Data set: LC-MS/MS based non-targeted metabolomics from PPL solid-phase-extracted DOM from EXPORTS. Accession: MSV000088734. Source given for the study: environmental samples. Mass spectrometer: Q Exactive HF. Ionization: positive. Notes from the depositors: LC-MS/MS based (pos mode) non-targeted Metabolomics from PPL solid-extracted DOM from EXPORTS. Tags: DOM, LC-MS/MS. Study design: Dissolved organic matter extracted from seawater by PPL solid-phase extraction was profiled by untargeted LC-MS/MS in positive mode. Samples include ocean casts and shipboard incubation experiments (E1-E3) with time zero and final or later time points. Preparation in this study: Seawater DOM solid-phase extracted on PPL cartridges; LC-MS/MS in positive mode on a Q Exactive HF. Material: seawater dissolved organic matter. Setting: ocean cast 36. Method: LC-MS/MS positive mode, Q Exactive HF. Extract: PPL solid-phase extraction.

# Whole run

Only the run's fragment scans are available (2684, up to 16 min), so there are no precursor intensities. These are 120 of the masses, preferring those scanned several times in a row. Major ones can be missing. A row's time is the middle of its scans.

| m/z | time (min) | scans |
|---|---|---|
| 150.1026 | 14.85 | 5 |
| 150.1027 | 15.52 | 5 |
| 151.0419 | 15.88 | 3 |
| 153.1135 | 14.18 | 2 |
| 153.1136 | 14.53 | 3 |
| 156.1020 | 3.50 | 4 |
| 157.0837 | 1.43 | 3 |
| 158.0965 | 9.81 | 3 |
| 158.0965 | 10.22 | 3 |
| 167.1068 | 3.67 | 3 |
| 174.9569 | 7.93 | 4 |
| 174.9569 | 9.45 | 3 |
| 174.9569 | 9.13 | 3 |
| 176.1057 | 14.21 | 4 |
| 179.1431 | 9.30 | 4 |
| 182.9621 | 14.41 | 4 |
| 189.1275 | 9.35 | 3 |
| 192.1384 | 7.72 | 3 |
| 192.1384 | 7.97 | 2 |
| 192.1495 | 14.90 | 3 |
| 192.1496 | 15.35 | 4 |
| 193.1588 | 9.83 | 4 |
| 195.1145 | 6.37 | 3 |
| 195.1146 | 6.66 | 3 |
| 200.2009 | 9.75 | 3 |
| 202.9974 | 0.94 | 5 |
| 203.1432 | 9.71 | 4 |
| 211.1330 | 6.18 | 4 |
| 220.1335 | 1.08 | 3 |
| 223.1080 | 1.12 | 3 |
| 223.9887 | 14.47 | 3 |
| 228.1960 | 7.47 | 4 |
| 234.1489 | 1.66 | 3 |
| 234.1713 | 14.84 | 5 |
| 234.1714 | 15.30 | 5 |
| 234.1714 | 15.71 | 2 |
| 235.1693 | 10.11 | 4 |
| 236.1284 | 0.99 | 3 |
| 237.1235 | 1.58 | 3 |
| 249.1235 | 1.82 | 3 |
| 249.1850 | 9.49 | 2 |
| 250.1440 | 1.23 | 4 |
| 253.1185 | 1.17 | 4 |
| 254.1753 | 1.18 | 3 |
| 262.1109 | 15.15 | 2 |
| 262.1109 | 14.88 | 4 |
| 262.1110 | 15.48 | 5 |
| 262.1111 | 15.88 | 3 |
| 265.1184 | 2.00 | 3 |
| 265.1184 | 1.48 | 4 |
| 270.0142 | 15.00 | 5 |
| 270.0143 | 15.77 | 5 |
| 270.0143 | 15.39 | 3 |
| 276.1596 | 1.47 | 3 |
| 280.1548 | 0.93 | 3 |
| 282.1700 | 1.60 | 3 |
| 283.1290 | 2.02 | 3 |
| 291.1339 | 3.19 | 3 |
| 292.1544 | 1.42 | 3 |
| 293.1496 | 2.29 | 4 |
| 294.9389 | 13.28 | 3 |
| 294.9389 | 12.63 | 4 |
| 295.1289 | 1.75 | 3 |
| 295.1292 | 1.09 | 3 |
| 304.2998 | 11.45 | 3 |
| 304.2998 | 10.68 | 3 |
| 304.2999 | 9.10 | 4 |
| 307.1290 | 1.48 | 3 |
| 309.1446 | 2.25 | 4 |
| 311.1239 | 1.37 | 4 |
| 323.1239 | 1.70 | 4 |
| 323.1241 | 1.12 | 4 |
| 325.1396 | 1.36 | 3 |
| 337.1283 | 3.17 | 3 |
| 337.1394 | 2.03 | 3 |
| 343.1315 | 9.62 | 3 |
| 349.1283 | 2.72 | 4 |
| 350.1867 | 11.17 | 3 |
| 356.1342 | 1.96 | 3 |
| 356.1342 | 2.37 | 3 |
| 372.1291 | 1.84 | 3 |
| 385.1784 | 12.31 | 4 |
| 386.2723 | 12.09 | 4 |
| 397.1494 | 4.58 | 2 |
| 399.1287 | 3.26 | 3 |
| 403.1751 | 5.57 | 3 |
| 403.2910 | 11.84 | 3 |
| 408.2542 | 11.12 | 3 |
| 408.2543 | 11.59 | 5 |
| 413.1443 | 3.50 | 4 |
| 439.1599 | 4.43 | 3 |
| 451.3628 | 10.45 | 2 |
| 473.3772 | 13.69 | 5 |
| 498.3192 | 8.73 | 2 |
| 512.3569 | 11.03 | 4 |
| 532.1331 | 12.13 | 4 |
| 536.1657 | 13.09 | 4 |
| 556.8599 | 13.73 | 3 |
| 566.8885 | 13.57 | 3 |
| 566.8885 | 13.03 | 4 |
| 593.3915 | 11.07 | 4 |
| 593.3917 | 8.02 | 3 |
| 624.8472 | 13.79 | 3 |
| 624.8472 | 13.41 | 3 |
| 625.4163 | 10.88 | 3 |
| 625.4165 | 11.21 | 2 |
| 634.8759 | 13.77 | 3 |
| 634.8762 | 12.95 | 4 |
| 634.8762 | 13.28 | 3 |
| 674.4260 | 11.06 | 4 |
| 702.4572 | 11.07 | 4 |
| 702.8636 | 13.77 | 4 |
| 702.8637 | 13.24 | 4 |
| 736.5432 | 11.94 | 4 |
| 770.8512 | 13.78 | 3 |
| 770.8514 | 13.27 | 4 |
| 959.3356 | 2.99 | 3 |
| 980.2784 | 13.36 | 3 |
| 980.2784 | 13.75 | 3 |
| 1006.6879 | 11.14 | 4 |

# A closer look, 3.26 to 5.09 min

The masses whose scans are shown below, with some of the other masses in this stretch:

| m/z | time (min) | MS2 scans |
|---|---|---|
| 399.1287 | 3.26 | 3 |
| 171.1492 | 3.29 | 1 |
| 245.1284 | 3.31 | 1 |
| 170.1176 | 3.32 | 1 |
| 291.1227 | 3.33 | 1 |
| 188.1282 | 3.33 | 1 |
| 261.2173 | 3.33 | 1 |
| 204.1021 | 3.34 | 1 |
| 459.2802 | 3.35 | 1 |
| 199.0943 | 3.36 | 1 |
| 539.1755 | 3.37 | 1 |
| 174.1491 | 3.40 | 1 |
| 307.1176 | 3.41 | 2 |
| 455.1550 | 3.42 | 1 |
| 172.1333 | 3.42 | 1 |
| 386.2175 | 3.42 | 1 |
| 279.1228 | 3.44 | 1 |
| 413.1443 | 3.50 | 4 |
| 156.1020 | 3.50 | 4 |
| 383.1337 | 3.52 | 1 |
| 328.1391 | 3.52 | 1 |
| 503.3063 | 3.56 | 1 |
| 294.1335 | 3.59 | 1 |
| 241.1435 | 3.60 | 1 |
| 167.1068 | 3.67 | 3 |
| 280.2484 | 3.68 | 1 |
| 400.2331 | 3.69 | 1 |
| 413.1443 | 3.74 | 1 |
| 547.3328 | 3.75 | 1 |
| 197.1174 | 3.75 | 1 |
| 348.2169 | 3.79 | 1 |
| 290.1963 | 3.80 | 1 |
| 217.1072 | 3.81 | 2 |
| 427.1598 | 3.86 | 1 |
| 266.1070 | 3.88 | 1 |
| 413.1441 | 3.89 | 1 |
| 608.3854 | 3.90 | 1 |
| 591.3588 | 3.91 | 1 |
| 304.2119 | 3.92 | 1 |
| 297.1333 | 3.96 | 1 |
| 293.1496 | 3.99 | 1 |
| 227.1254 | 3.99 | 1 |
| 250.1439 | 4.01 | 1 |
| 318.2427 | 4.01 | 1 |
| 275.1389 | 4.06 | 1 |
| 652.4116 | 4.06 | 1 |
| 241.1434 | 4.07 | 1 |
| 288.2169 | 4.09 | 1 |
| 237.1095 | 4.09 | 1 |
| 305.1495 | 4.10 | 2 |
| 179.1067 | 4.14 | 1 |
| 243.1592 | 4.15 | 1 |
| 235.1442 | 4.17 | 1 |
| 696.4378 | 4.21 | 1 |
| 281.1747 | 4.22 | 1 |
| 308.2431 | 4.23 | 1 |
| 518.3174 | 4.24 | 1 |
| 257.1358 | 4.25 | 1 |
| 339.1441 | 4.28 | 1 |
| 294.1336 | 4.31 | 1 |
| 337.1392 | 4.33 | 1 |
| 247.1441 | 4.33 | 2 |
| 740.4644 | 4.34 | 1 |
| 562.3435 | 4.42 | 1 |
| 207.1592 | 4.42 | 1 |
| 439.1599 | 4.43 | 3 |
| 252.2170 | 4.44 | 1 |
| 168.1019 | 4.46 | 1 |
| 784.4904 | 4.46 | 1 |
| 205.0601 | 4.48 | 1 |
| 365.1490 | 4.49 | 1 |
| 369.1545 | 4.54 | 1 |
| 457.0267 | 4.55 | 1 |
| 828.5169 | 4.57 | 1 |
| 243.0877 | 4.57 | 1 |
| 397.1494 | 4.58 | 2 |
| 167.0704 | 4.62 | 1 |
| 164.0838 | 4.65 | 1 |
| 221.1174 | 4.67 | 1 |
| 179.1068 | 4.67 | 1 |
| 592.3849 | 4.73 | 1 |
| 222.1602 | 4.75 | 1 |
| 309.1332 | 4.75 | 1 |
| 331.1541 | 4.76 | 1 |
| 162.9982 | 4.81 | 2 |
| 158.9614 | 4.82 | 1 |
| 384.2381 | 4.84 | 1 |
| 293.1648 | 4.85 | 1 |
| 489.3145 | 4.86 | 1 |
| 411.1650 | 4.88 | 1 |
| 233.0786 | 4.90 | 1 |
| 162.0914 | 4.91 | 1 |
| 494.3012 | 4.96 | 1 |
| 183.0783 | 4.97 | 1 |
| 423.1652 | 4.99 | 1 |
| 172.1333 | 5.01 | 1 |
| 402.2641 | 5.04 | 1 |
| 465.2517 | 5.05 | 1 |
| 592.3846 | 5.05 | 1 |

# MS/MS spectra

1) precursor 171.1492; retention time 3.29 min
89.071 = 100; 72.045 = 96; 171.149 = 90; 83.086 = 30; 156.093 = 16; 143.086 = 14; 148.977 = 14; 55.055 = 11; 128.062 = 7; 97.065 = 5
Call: [M+H]+ of C9H18N2O; best candidate, uncertain: 3-Cyclohexyl-1,1-dimethylurea, CN(C)C(=O)NC1CCCCC1. Confidence 0.54.
Candidates for C9H18N2O [M+H]+, with the chance of each: 3-Cyclohexyl-1,1-dimethylurea, CN(C)C(=O)NC1CCCCC1: 54%; none of these: 46%
Assigned peaks: 55.055 = C4H7+; 72.045 = C3H6NO+ (loss of C6H13N); 83.086 = C6H11+ (loss of C3H8N2O); 89.071 = C3H9N2O+ (loss of C6H10); 97.065 = C6H9O+ (loss of C3H10N2); 171.149 = precursor

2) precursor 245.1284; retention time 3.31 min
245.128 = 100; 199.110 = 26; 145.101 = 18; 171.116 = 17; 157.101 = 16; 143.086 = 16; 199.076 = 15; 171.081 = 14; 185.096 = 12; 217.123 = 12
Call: Ion formula probably C14H17N2O2+. This ion alone may not settle the call. Confidence 0.83.
Assigned peaks: 143.086 = C11H11+; 145.101 = C11H13+; 157.101 = C12H13+ (loss of C2H4N2O2); 171.081 = C12H11O+ (loss of C2H6N2O); 171.116 = C13H15+ (loss of CH2N2O2); 185.096 = C13H13O+ (loss of CH4N2O); 199.076 = C13H11O2+ (loss of CH6N2); 245.128 = precursor

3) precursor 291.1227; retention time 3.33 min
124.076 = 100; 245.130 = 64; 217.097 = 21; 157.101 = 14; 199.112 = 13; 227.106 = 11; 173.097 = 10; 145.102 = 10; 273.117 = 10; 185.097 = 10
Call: Likely formula C16H18O5 ([M+H]+, ion C16H19O5+). Much of the strong signal is not assigned to this ion.

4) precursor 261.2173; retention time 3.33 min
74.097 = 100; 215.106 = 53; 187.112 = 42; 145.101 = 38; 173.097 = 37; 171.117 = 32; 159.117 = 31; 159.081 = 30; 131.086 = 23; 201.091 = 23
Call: Ion formula probably C13H29N2O3+. This scan alone may not settle the call. Much of the strong signal is not assigned to this ion.

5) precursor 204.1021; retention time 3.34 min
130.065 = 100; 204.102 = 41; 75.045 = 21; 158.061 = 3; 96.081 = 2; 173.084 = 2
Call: The ion is C12H14NO2+. Confidence 0.99.
Assigned peaks: 75.045 = C3H7O2+; 130.065 = C9H8N+ (loss of C3H6O2); 204.102 = precursor

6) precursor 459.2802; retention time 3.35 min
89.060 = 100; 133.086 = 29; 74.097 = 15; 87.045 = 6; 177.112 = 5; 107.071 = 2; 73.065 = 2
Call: Likely decaethylene glycol, OCCOCCOCCOCCOCCOCCOCCOCCOCCOCCO (C20H42O11, [M+H]+). Confidence 0.89. Likely class: Organooxygen compounds.
Candidates for C20H42O11 [M+H]+, with the chance of each: decaethylene glycol, OCCOCCOCCOCCOCCOCCOCCOCCOCCOCCO: 89%; none of these: 11%
Assigned peaks: 87.045 = C4H7O2+; 89.060 = C4H9O2+; 133.086 = C6H13O3+; 177.112 = C8H17O4+

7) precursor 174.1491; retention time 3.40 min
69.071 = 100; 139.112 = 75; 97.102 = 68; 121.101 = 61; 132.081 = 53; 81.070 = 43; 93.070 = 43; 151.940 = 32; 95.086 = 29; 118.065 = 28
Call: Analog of Allyl hexanoate (C=CCOC(=O)CCCCC); mass difference +17.0265, +H3N. That gives C9H20NO2+. The scaffold is a hypothesis.
Assigned peaks: 69.071 = C5H9+; 81.070 = C6H9+; 93.070 = C7H9+; 95.086 = C7H11+; 97.102 = C7H13+ (loss of C2H7NO2); 121.101 = C9H13+ (loss of 2 H2O + NH3); 139.112 = C9H15O+ (loss of H2O + NH3)

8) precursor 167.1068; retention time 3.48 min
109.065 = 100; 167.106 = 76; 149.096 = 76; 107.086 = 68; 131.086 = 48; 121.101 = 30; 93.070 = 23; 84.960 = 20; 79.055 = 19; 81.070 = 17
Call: The ion is C10H15O2+. Confidence 1.00.
Assigned peaks: 79.055 = C6H7+ (loss of C4H8O2); 81.070 = C6H9+ (loss of C4H6O2); 93.070 = C7H9+ (loss of C3H6O2); 107.086 = C8H11+ (loss of C2H4O2); 109.065 = C7H9O+ (loss of C3H6O); 121.101 = C9H13+ (loss of CH2O2); 131.086 = C10H11+ (loss of 2 H2O); 149.096 = C10H13O+ (loss of H2O); 167.106 = precursor

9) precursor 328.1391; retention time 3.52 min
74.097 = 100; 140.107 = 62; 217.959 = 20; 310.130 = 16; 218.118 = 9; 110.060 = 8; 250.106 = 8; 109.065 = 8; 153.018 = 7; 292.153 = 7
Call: The ion is C15H22NO7+. Confidence 0.98.
Assigned peaks: 74.097 = C4H12N+; 109.065 = C7H9O+; 110.060 = C6H8NO+; 140.107 = C8H14NO+; 153.018 = C7H5O4+; 218.118 = C13H16NO2+; 310.130 = C15H20NO6+ (loss of H2O)

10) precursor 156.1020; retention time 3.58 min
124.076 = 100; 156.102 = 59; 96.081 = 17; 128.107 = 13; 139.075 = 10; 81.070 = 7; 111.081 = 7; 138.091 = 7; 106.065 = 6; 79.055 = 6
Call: The ion is C8H14NO2+. Confidence 1.00.
Assigned peaks: 79.055 = C6H7+ (loss of C2H7NO2); 81.070 = C6H9+ (loss of C2H5NO2); 96.081 = C6H10N+ (loss of C2H4O2); 106.065 = C7H8N+; 111.081 = C7H11O+ (loss of CH3NO); 124.076 = C7H10NO+ (loss of CH4O); 128.107 = C7H14NO+ (loss of CO); 138.091 = C8H12NO+ (loss of H2O); 139.075 = C8H11O2+ (loss of NH3); 156.102 = precursor

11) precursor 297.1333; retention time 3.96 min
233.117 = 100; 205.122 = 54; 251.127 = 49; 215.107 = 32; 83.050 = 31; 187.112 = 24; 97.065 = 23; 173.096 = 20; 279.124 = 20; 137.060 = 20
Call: Likely formula C15H20O6 ([M+H]+, ion C15H21O6+). Confidence 0.97.
Assigned peaks: 83.050 = C5H7O+; 97.065 = C6H9O+; 137.060 = C8H9O2+; 173.096 = C12H13O+; 187.112 = C13H15O+; 205.122 = C13H17O2+ (loss of C2H4O4); 215.107 = C14H15O2+; 279.124 = C15H19O5+ (loss of H2O)

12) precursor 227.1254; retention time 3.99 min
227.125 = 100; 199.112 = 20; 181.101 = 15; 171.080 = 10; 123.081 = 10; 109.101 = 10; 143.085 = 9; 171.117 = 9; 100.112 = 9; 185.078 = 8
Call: Neutral losses: C3H6 to 185.078. Formula: undetermined. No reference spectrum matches.

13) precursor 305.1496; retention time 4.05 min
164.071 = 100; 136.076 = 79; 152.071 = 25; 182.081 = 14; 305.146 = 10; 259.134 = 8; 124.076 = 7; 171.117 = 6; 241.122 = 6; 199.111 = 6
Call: The ion is C16H21N2O4+. Confidence 1.00. Likely class: Pyridines and derivatives.
Assigned peaks: 124.076 = C7H10NO+; 136.076 = C8H10NO+; 152.071 = C8H10NO2+; 164.071 = C9H10NO2+; 171.117 = C13H15+; 182.081 = C9H12NO3+

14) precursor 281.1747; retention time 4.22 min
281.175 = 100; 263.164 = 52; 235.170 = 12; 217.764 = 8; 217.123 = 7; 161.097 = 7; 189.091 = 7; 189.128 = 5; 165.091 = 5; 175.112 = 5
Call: Likely formula C16H24O4 ([M+H]+, ion C16H25O4+). Confidence 0.81.
Assigned peaks: 161.097 = C11H13O+; 165.091 = C10H13O2+; 175.112 = C12H15O+; 189.128 = C13H17O+ (loss of C3H8O3); 217.123 = C14H17O2+; 235.170 = C15H23O2+ (loss of CH2O2); 263.164 = C16H23O3+ (loss of H2O); 281.175 = precursor

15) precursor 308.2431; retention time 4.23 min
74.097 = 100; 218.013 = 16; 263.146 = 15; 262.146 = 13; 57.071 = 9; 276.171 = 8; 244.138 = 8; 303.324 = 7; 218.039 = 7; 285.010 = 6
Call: By mass alone: 74.097 C4H12N+, 57.071 C4H9+. Ranked ion formulas (unconfirmed): C15H34NO5+ 0.28. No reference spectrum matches.

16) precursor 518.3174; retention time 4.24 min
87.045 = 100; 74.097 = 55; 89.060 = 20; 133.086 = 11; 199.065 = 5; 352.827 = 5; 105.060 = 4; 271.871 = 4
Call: The ion is C22H48NO12+. Confidence 0.92. Likely class: Carboxylic acids and derivatives. This scan alone may not settle the call.
Assigned peaks: 87.045 = C4H7O2+; 89.060 = C4H9O2+; 133.086 = C6H13O3+

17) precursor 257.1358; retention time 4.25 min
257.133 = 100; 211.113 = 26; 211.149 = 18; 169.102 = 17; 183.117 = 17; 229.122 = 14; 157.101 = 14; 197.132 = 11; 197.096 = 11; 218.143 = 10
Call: By mass alone: 169.102 C13H13+. Formula: undetermined. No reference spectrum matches.

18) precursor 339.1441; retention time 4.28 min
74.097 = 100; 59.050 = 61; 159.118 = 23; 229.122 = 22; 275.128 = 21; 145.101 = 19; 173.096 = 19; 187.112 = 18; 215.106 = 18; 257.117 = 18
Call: Likely formula C17H22O7 ([M+H]+, ion C17H23O7+). Confidence 0.93.
Assigned peaks: 59.050 = C3H7O+; 145.101 = C11H13+; 159.118 = C12H15+; 173.096 = C12H13O+; 187.112 = C13H15O+; 229.122 = C15H17O2+; 275.128 = C16H19O4+ (loss of CH2O2 + H2O)

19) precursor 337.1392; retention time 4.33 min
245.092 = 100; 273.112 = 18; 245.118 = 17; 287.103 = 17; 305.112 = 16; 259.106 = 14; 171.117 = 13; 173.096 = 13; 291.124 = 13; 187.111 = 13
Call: Ion formula probably C16H21N2O6+. This spectrum alone may not be enough to confirm it. Confidence 0.61.
Assigned peaks: 171.117 = C13H15+; 173.096 = C12H13O+; 245.092 = C13H13N2O3+ (loss of C3H8O3); 245.118 = C15H17O3+ (loss of CH4N2O3); 259.106 = C11H17NO6+•; 287.103 = C15H15N2O4+

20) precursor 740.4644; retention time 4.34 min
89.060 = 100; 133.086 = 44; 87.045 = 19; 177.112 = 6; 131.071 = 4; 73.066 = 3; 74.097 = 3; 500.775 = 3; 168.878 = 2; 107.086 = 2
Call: Likely HO-PEG16-OH, OCCOCCOCCOCCOCCOCCOCCOCCOCCOCCOCCOCCOCCOCCOCCOCCO (C32H66O17, [M+NH4]+). Confidence 0.84. Likely class: Organooxygen compounds.
Candidates for C32H66O17 [M+NH4]+, with the chance of each: HO-PEG16-OH, OCCOCCOCCOCCOCCOCCOCCOCCOCCOCCOCCOCCOCCOCCOCCOCCO: 84%; none of these: 16%
Assigned peaks: 87.045 = C4H7O2+; 89.060 = C4H9O2+; 131.071 = C6H11O3+; 133.086 = C6H13O3+; 177.112 = C8H17O4+

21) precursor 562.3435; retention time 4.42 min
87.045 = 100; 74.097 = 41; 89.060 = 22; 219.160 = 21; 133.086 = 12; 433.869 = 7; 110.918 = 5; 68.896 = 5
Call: Ion formula probably C24H52NO13+. Confidence 0.53.
Assigned peaks: 74.097 = C4H12N+; 87.045 = C4H7O2+; 89.060 = C4H9O2+; 133.086 = C6H13O3+; 219.160 = C11H23O4+

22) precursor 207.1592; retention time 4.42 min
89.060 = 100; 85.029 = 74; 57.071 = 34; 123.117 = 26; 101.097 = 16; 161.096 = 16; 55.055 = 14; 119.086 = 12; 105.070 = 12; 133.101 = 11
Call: [M+H]+ of C10H22O4; probably Triethylene glycol monobutyl ether, CCCCOCCOCCOCCO or a near isomer. Confidence 0.73.
Candidates for C10H22O4 [M+H]+, with the chance of each: Triethylene glycol monobutyl ether, CCCCOCCOCCOCCO: 49%; none of these: 51%
Assigned peaks: 55.055 = C4H7+; 57.071 = C4H9+; 85.029 = C4H5O2+; 89.060 = C4H9O2+; 101.097 = C6H13O+; 105.070 = C8H9+; 119.086 = C9H11+; 123.117 = C9H15+

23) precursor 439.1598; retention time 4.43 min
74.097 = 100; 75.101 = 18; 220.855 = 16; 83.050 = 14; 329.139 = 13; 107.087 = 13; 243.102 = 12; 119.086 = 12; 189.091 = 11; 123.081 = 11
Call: Ion formula probably C21H27O10+. This scan alone may not settle the call. Much of the strong signal is not assigned to this ion.

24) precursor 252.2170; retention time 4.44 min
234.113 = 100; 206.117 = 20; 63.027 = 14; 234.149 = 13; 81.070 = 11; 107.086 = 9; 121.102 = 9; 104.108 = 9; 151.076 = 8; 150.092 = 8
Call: By mass alone: 104.108 C5H14NO+. Formula: undetermined. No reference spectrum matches.

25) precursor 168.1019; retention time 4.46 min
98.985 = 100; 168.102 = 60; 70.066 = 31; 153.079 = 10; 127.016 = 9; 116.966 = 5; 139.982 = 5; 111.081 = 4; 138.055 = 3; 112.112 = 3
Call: Ion formula probably C9H14NO2+. This spectrum alone may not be enough to confirm it.

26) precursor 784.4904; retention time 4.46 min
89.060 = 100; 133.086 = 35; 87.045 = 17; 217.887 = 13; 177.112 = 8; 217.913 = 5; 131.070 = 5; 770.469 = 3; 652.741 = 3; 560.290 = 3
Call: Likely HO-PEG17-OH, OCCOCCOCCOCCOCCOCCOCCOCCOCCOCCOCCOCCOCCOCCOCCOCCOCCO (C34H70O18, [M+NH4]+). Confidence 0.86. Likely class: Organooxygen compounds.
Candidates for C34H70O18 [M+NH4]+, with the chance of each: HO-PEG17-OH, OCCOCCOCCOCCOCCOCCOCCOCCOCCOCCOCCOCCOCCOCCOCCOCCOCCO: 86%; none of these: 14%
Assigned peaks: 87.045 = C4H7O2+; 89.060 = C4H9O2+; 131.070 = C6H11O3+; 133.086 = C6H13O3+

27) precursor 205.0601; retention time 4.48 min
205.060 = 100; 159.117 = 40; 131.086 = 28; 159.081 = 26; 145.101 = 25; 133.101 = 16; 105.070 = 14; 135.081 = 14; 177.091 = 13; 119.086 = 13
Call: Ion formula probably C6H15NaO4P+. This ion alone may not settle the call. Much of the strong signal is not assigned to this ion.

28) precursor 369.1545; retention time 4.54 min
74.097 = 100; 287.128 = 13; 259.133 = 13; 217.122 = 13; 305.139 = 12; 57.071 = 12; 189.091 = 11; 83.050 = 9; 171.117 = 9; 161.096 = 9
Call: Likely formula C18H24O8 ([M+H]+, ion C18H25O8+). Much of the strong signal is not assigned to this ion.

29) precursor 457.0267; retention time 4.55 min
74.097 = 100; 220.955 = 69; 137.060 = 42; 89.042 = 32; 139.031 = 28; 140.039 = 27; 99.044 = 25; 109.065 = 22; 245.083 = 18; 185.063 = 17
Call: By mass alone: 109.065 C7H9O+, 99.044 C5H7O2+, 74.097 C4H12N+. Formula: undetermined. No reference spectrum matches.

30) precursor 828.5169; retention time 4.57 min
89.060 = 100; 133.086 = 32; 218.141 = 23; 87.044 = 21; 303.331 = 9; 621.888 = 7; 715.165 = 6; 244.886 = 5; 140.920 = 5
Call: [M+NH4]+ of C36H74O19; best candidate, uncertain: OCCOCCOCCOCCOCCOCCOCCOCCOCCOCCOCCOCCOCCOCCOCCOCCOCCOCCO. Confidence 0.66. Likely class: Organooxygen compounds.
Candidates for C36H74O19 [M+NH4]+, with the chance of each: OCCOCCOCCOCCOCCOCCOCCOCCOCCOCCOCCOCCOCCOCCOCCOCCOCCOCCO: 66%; none of these: 34%
Assigned peaks: 87.044 = C4H7O2+; 89.060 = C4H9O2+; 133.086 = C6H13O3+

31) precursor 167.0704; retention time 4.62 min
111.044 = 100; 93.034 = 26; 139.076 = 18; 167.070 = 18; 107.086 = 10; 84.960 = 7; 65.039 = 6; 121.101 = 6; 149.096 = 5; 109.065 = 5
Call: Likely 3-Ethoxy-4-hydroxybenzaldehyde, CCOc1cc(C=O)ccc1O (C9H10O3, [M+H]+). This scan alone may not settle the call. Confidence 0.70.
Candidates for C9H10O3 [M+H]+, with the chance of each: 3-Ethoxy-4-hydroxybenzaldehyde, CCOc1cc(C=O)ccc1O: 70%; none of these: 30%
Assigned peaks: 65.039 = C5H5+; 93.034 = C6H5O+ (loss of C3H6O2); 109.065 = C7H9O+ (loss of C2H2O2); 111.044 = C6H7O2+ (loss of C3H4O); 139.076 = C8H11O2+ (loss of CO); 167.070 = precursor

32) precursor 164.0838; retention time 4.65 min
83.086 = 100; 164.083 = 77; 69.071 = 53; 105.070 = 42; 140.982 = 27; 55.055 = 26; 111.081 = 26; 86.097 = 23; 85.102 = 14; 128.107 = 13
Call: Neutral losses: HCl to 128.107. By mass alone: 128.107 C7H14NO+, 111.081 C7H11O+, 105.070 C8H9+, 86.097 C5H12N+, 85.102 C6H13+, 83.086 C6H11+, 69.071 C5H9+. Possible markers: 86.097 (leucine or isoleucine immonium). Formula: undetermined. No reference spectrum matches.

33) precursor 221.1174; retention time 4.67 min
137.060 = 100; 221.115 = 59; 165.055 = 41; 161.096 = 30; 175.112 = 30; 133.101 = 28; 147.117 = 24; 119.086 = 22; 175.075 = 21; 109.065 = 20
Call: Neutral losses: CH2O2 to 175.112, C4H8 to 165.055, C2H4O2 to 161.096, C2H2O3 to 147.117. Ranked ion formulas (unconfirmed): C13H17O3+ 0.89. Assuming C13H17O3+: assigned product ions: 175.112 C12H15O+, 175.075 C11H11O2+, 165.055 C9H9O3+, 161.096 C11H13O+, 147.117 C11H15+, 137.060 C8H9O2+, 133.101 C10H13+, 119.086 C9H11+, 109.065 C7H9O+. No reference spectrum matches. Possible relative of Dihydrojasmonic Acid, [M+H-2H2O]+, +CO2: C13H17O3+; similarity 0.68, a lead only.

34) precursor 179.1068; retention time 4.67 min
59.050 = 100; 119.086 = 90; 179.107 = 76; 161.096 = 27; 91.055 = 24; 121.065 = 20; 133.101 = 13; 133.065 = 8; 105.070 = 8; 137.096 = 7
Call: Likely formula C11H14O2 ([M+H]+, ion C11H15O2+). Confidence 0.88.
Assigned peaks: 59.050 = C3H7O+; 91.055 = C7H7+ (loss of C4H8O2); 105.070 = C8H9+ (loss of C3H6O2); 119.086 = C9H11+ (loss of C2H4O2); 121.065 = C8H9O+ (loss of C3H6O); 133.065 = C9H9O+ (loss of C2H6O); 133.101 = C10H13+ (loss of CH2O2); 137.096 = C9H13O+ (loss of C2H2O); 161.096 = C11H13O+ (loss of H2O); 179.107 = precursor

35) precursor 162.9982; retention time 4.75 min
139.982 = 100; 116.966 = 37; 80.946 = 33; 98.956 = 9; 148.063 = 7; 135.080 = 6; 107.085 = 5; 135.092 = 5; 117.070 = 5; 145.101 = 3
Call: Likely inorganic or metal-containing ion. This scan alone may not settle the call. Confidence 0.78.

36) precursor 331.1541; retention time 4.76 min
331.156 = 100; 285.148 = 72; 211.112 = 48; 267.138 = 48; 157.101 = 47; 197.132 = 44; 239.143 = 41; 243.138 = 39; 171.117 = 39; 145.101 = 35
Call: The ion is C19H23O5+. Confidence 1.00.
Candidates for C19H22O5 [M+H]+, with the chance of each: CC(C)C1OC(=O)C=C2C1=CC1OC(=O)C3(C)C4OC4CC2(C)C13 (in silico): 8%; gibberellin A51-catabolite, C=C1CC23CC1CCC2C1=CC(=O)CC(C)(C(=O)O)C1C3C(=O)O: 7%; none of these: 85%
Assigned peaks: 145.101 = C11H13+; 157.101 = C12H13+; 171.117 = C13H15+; 197.132 = C15H17+; 211.112 = C15H15O+; 239.143 = C17H19O+ (loss of C2H4O4); 267.138 = C18H19O2+ (loss of CH2O2 + H2O); 331.156 = precursor

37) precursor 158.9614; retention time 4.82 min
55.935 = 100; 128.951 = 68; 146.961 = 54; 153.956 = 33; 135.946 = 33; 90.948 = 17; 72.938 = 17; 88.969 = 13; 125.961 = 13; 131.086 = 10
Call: Likely salt cluster ion. Confidence 0.80.

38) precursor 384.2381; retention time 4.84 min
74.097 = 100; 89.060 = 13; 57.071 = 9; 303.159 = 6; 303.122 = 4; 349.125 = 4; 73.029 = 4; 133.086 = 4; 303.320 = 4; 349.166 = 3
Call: Ranked ion formulas (unconfirmed): C20H34NO6+ 0.65. Assuming C20H34NO6+: peaks explained: 89.060 C4H9O2+, 73.029 C3H5O2+, 57.071 C4H9+. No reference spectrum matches.

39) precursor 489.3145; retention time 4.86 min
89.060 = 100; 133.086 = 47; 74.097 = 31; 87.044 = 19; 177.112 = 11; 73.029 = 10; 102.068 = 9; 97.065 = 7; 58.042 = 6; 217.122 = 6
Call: Ion formula probably C22H46N2NaO8+. This ion alone may not settle the call. Confidence 0.57.
Assigned peaks: 73.029 = C3H5O2+; 74.097 = C4H12N+; 87.044 = C4H7O2+; 89.060 = C4H9O2+; 97.065 = C6H9O+; 133.086 = C6H13O3+; 217.122 = C14H17O2+

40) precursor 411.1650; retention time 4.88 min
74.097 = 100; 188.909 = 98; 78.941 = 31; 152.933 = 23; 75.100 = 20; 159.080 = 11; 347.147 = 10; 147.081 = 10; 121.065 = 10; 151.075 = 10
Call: The ion is C20H27O9+. This scan alone may not settle the call. Much of the strong signal is not assigned to this ion.

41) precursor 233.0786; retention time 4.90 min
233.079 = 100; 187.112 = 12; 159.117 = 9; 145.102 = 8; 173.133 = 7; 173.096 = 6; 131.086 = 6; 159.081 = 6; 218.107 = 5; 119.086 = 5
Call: Likely formula C11H14O4 ([M+Na]+, ion C11H14NaO4+).

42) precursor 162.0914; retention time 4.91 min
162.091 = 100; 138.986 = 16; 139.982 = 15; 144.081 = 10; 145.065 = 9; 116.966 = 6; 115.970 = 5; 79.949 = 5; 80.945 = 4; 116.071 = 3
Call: Likely formula C10H11NO ([M+H]+, ion C10H12NO+).

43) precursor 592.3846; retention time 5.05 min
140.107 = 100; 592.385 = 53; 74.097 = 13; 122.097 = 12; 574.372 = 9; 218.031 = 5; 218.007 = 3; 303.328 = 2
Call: The ion is C33H54NO8+. Confidence 0.91.
Assigned peaks: 74.097 = C4H12N+; 122.097 = C8H12N+; 140.107 = C8H14NO+; 592.385 = precursor

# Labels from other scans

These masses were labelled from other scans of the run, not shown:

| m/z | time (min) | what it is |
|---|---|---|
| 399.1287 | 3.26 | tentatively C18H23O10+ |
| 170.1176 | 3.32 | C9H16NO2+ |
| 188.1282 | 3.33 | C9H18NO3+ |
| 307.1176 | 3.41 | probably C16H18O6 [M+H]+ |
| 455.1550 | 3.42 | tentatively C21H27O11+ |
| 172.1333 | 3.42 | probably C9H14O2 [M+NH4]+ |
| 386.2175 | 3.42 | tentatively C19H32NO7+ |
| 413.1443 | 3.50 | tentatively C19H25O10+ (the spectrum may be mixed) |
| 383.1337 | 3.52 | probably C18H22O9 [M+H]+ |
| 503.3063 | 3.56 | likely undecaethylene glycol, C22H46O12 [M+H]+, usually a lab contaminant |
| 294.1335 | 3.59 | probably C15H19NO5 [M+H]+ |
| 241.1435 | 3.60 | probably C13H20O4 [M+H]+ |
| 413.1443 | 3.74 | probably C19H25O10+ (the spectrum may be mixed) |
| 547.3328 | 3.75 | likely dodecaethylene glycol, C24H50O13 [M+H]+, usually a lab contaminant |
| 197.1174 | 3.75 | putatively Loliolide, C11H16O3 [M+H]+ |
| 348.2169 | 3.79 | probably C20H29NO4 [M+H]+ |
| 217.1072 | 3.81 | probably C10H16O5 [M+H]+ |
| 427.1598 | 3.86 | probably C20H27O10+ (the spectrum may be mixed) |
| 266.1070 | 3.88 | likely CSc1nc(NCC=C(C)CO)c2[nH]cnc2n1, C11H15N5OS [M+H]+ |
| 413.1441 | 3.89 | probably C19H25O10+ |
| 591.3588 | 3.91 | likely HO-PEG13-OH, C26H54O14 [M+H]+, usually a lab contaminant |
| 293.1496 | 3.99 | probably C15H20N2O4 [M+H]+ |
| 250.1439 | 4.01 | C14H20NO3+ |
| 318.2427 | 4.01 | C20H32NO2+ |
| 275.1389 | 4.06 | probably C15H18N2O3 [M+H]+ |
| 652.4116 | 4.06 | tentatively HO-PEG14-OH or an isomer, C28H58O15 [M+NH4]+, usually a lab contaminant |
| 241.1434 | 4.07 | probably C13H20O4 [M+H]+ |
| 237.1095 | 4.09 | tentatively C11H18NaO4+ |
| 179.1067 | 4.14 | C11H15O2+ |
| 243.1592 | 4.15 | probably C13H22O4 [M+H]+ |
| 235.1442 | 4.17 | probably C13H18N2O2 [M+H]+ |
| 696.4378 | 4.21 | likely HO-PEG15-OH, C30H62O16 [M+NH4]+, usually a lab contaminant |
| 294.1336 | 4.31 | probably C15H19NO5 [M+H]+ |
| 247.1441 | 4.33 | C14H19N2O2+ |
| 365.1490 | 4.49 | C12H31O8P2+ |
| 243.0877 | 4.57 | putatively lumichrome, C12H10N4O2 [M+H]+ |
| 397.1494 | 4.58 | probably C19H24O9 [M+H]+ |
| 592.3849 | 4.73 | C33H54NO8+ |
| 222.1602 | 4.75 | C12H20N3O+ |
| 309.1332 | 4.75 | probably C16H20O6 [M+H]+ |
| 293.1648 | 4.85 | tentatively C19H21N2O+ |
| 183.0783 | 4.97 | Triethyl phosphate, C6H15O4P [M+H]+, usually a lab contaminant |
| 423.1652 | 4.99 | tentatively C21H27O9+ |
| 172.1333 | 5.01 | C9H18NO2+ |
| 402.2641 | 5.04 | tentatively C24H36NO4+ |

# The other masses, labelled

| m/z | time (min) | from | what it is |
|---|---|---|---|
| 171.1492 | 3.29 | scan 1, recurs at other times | tentatively 3-Cyclohexyl-1,1-dimethylurea, C9H18N2O [M+H]+ (perhaps background, or a peak's tail) |
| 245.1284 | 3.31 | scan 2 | tentatively C14H17N2O2+ |
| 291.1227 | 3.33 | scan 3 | probably C16H18O5 [M+H]+ (the spectrum may be mixed) |
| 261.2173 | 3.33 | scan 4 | tentatively C13H29N2O3+ (the spectrum may be mixed) |
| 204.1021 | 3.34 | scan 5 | C12H14NO2+ |
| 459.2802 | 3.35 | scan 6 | likely decaethylene glycol, C20H42O11 [M+H]+, usually a lab contaminant |
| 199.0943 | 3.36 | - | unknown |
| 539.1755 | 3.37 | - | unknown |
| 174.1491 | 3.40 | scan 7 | C9H20NO2+ |
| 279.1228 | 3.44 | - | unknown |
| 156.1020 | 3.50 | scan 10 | C8H14NO2+ |
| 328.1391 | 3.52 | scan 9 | C15H22NO7+ |
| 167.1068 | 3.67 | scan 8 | C10H15O2+ |
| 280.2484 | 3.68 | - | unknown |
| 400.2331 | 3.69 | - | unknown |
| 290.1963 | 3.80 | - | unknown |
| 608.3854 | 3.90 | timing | probably [M+NH4]+ of the molecule that gives 591.3588 (likely HO-PEG13-OH), usually a lab contaminant |
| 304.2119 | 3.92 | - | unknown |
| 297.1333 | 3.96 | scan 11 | probably C15H20O6 [M+H]+ |
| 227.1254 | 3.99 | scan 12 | unknown |
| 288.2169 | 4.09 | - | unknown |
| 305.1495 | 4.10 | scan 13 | C16H21N2O4+ |
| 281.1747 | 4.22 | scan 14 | probably C16H24O4 [M+H]+ |
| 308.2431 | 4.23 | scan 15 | unknown |
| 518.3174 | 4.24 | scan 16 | probably C22H48NO12+ |
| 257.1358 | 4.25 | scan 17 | unknown |
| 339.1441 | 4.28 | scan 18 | probably C17H22O7 [M+H]+ |
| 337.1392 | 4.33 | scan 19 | tentatively C16H21N2O6+ |
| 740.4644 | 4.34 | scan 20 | likely HO-PEG16-OH, C32H66O17 [M+NH4]+, usually a lab contaminant |
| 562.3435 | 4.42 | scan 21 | tentatively C24H52NO13+ |
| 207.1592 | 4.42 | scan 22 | likely Triethylene glycol monobutyl ether or an isomer, C10H22O4 [M+H]+, usually a lab contaminant |
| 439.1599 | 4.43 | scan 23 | tentatively C21H27O10+ (the spectrum may be mixed) |
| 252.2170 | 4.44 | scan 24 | unknown |
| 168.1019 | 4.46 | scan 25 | tentatively C9H14NO2+ |
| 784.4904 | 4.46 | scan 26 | likely HO-PEG17-OH, C34H70O18 [M+NH4]+, usually a lab contaminant |
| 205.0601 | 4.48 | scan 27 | tentatively C6H15NaO4P+ (the spectrum may be mixed) |
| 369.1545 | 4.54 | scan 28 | probably C18H24O8 [M+H]+ (the spectrum may be mixed) |
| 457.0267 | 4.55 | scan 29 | unknown |
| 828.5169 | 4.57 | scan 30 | tentatively OCCOCCOCCOCCOCCOCCOCCOCCOCCOCCOCCOCCOCCOCCOCCOCCOCCOCCO, C36H74O19 [M+NH4]+, usually a lab contaminant |
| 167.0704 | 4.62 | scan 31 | likely 3-Ethoxy-4-hydroxybenzaldehyde, C9H10O3 [M+H]+ |
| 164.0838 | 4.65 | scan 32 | unknown |
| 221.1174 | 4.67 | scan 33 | unknown |
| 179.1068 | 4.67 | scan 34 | probably C11H14O2 [M+H]+ |
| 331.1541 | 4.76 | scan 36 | C19H23O5+ |
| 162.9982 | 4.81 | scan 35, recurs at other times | probably an inorganic or metal-containing ion (perhaps background, or a peak's tail) |
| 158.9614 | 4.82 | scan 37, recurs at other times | probably a salt cluster ion (perhaps background, or a peak's tail) |
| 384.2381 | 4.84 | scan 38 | unknown |
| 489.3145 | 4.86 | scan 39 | tentatively C22H46N2NaO8+ |
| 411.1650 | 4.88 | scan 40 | probably C20H27O9+ (the spectrum may be mixed) |
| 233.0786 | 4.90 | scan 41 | probably C11H14O4 [M+Na]+ |
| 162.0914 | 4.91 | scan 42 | probably C10H11NO [M+H]+ |
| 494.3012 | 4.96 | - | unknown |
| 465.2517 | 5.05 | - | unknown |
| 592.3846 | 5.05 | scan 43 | C33H54NO8+ |

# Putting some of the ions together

- At 3.91 min, 2 masses probably come from one molecule, likely HO-PEG13-OH (C26H54O14), usually a lab contaminant: 591.3588 [M+H]+ and 608.3854 [M+NH4]+.